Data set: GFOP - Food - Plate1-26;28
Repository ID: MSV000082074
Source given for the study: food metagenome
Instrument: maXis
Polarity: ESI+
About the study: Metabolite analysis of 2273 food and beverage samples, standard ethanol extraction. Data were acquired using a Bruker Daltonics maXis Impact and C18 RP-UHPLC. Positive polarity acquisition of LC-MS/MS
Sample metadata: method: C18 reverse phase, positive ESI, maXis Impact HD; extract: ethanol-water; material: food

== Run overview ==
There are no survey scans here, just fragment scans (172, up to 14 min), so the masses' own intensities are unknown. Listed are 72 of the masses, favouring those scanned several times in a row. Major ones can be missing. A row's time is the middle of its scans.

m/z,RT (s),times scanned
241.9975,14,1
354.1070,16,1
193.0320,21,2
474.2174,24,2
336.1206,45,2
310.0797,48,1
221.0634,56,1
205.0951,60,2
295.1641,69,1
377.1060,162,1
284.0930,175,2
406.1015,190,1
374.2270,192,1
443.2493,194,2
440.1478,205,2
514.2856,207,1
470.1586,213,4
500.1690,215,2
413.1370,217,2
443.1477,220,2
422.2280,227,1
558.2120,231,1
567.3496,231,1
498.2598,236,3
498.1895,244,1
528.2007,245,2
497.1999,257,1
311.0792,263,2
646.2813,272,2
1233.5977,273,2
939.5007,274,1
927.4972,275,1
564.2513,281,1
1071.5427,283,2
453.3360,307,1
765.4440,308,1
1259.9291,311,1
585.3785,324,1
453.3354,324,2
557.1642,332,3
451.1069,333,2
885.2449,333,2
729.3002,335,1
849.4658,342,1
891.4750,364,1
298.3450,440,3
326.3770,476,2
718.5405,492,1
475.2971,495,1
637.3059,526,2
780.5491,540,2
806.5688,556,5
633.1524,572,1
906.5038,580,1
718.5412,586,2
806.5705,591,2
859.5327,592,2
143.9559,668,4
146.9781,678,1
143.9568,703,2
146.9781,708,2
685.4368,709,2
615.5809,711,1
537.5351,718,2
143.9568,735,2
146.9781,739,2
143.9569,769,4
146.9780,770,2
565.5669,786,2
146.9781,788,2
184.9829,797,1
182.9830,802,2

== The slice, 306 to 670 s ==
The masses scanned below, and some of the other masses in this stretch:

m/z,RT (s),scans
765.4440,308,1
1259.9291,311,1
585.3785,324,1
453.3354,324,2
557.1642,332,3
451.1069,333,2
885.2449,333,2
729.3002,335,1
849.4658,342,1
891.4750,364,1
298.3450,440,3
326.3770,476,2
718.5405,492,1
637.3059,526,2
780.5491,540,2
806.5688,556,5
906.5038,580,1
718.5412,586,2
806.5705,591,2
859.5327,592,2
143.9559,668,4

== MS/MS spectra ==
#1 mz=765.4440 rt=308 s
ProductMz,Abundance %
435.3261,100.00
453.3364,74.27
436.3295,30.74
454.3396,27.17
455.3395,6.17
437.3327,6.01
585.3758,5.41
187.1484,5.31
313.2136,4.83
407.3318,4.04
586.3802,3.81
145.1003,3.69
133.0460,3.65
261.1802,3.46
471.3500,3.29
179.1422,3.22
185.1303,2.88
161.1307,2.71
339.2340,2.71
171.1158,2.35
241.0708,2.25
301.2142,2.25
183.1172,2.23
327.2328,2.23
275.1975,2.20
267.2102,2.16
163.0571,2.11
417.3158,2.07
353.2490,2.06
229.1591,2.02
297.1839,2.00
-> The ion is C41H65O13+. Estimated probability 0.99.
Peak assignments:
585.3758: C35H53O7+
453.3364: C30H45O3+
435.3261: C30H43O2+
313.2136: C21H29O2+
187.1484: C14H19+

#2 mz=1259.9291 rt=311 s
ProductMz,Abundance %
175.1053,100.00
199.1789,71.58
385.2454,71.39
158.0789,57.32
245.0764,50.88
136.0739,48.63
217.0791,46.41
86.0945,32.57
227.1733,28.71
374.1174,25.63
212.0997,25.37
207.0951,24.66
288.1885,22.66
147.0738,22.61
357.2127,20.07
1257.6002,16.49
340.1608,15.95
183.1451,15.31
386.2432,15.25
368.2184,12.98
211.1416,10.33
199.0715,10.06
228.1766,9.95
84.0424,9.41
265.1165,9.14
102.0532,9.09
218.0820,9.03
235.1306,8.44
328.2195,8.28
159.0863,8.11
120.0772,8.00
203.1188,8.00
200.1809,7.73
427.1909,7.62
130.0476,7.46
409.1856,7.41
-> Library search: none. No confident formula. Fragments with one fitting formula: 102.0532 C4H8NO2+, 86.0945 C5H12N+. Often a marker: 86.0945 (leucine or isoleucine immonium); isomers are possible.

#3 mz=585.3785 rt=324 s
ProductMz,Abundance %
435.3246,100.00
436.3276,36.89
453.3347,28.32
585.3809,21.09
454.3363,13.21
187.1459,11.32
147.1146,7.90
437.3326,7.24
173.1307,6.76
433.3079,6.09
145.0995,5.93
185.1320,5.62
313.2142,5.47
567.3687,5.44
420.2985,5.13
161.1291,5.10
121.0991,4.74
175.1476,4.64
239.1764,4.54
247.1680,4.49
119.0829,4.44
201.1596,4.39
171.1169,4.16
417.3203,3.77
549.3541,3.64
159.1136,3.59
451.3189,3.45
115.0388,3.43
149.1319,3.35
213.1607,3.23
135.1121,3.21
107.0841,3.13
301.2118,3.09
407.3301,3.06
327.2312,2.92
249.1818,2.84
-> The ion is C35H53O7+. Estimated probability 0.95.
Peak assignments:
585.3809: C35H53O7+ precursor
567.3687: C35H51O6+ (loss of H2O)
453.3347: C30H45O3+
435.3246: C30H43O2+
433.3079: C30H41O2+
313.2142: C21H29O2+
247.1680: C16H23O2+
187.1459: C14H19+
185.1320: C14H17+
175.1476: C13H19+
173.1307: C13H17+
171.1169: C13H15+
145.0995: C11H13+

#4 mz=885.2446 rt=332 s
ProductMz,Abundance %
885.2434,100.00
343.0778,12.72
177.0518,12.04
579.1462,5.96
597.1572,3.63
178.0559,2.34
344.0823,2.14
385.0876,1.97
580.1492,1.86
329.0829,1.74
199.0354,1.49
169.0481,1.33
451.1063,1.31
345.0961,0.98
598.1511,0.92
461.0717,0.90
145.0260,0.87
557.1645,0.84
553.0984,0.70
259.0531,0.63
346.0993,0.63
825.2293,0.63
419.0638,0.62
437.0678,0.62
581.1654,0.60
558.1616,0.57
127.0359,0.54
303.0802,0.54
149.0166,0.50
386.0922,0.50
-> COc1cc(C=CC(=O)OCC2OC(COC(C)=O)(OC3OC(COC(C)=O)C(OC(C)=O)C(O)C3OC(C)=O)C(OC(=O)C=Cc3ccc(O)c(OC)c3)C2O)ccc1O or a close isomer (C40H46O21, [M+Na]+). Estimated probability 0.95. Likely class: Carboxylic acids and derivatives.
Ranked candidates for C40H46O21 [M+Na]+:
COc1cc(C=CC(=O)OCC2OC(COC(C)=O)(OC3OC(COC(C)=O)C(OC(C)=O)C(O)C3OC(C)=O)C(OC(=O)C=Cc3ccc(O)c(OC)c3)C2O)ccc1O (17%)
COc1cc(C=CC(=O)OCC2OC(COC(C)=O)(OC3OC(COC(C)=O)C(O)C(OC(C)=O)C3OC(C)=O)C(OC(=O)C=Cc3ccc(O)c(OC)c3)C2O)ccc1O (10%)
COc1cc(C=CC(=O)OCC2OC(COC(C)=O)(OC3OC(COC(C)=O)C(OC(C)=O)C(OC(C)=O)C3O)C(OC(=O)C=Cc3ccc(O)c(OC)c3)C2O)ccc1O (6%)
COc1cc(C=CC(=O)OCC2OC(CO)(OC3OC(COC(C)=O)C(OC(C)=O)C(O)C3OC(C)=O)C(OC(=O)C=Cc3ccc(OC(C)=O)c(OC)c3)C2O)ccc1O (in silico) (4%)
other (63%)
Peak assignments:
885.2434: C40H46NaO21+ precursor
199.0354: C10H8NaO3+
177.0518: C8H10NaO3+
145.0260: C7H6NaO2+
127.0359: C4H8NaO3+

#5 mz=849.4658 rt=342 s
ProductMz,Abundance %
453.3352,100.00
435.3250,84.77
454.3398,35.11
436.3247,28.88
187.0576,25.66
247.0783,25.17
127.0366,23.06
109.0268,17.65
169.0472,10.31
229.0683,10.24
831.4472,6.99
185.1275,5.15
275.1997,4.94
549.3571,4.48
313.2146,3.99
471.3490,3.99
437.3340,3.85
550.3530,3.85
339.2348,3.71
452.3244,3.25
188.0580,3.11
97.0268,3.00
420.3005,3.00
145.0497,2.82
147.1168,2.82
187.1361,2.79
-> The ion is C45H69O15+. Estimated probability 0.91. Likely class: Steroids and steroid derivatives.
Peak assignments:
831.4472: C45H67O14+ (loss of H2O)
453.3352: C30H45O3+
435.3250: C30H43O2+
275.1997: C18H27O2+
247.0783: C10H15O7+
229.0683: C10H13O6+
109.0268: C6H5O2+

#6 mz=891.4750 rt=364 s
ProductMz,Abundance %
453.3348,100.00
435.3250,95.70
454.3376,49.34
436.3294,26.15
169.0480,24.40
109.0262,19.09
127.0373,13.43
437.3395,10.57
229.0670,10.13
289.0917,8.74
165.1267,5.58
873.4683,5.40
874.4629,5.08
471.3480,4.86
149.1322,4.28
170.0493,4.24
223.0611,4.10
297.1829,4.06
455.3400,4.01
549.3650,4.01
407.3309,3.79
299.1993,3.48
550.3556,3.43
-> Best ion formula, uncertain: C47H71O16+. Estimated probability 0.59.
Peak assignments:
873.4683: C47H69O15+ (loss of H2O)
549.3650: C28H53O10+
471.3480: C30H47O4+
453.3348: C30H45O3+
437.3395: C30H45O2+
435.3250: C30H43O2+
297.1829: C20H25O2+
289.0917: C12H17O8+
229.0670: C17H9O+
223.0611: C11H11O5+
169.0480: C8H9O4+
165.1267: C11H17O+
149.1322: C11H17+
127.0373: C6H7O3+

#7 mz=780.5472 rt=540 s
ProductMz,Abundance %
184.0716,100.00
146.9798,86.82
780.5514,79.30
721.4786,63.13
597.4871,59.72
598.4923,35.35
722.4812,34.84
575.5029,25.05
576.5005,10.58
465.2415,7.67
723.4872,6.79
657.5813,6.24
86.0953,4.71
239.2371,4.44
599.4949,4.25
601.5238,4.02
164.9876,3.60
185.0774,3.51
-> The ion is C42H80NNaO8P+. Estimated probability 0.98.
Peak assignments:
780.5514: C42H80NNaO8P+ precursor
722.4812: C38H70NNaO8P+ (loss of C4H10)
721.4786: C39H71NaO8P+ (loss of C3H9N)
657.5813: C41H78NaO4+
601.5238: C39H69O4+
239.2371: C16H31O+
86.0953: C5H12N+

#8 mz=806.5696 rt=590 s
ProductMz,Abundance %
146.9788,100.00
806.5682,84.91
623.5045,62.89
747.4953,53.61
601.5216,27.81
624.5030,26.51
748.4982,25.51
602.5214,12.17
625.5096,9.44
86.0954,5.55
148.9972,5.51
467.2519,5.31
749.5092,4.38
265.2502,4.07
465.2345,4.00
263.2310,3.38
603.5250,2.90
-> Best ion formula, uncertain: C44H82NNaO8P+. Estimated probability 0.74. Likely class: Glycerophospholipids.
Peak assignments:
806.5682: C44H82NNaO8P+ precursor
749.5092: C41H75NaO8P+ (loss of C3H7N)
747.4953: C41H73NaO8P+ (loss of C3H9N)
148.9972: C2H7NaO4P+
86.0954: C5H12N+

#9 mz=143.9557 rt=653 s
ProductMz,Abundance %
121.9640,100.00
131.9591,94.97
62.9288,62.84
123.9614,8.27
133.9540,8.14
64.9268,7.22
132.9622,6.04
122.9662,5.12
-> Likely inorganic or metal-containing ion. Estimated probability 0.80.

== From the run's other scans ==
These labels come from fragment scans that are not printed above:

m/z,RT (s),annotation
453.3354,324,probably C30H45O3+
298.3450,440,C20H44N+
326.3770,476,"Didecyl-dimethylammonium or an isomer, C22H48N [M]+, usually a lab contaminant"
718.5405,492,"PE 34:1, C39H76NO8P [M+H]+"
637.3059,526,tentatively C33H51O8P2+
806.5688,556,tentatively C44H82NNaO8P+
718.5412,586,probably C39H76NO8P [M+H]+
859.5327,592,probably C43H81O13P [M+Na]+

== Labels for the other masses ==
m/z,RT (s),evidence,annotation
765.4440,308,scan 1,C41H65O13+
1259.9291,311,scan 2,unlabelled
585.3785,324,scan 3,C35H53O7+
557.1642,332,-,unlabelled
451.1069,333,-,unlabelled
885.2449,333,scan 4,"COc1cc(C=CC(=O)OCC2OC(COC(C)=O)(OC3OC(COC(C)=O)C(OC(C)=O)C(O)C3OC(C)=O)C(OC(=O)C=Cc3ccc(O)c(OC)c3)C2O)ccc1O or an isomer, C40H46O21 [M+Na]+"
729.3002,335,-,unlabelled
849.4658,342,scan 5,C45H69O15+
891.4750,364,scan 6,tentatively C47H71O16+
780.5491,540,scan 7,C42H80NNaO8P+
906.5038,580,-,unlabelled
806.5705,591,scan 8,tentatively C44H82NNaO8P+
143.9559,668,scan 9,probably an inorganic or metal-containing ion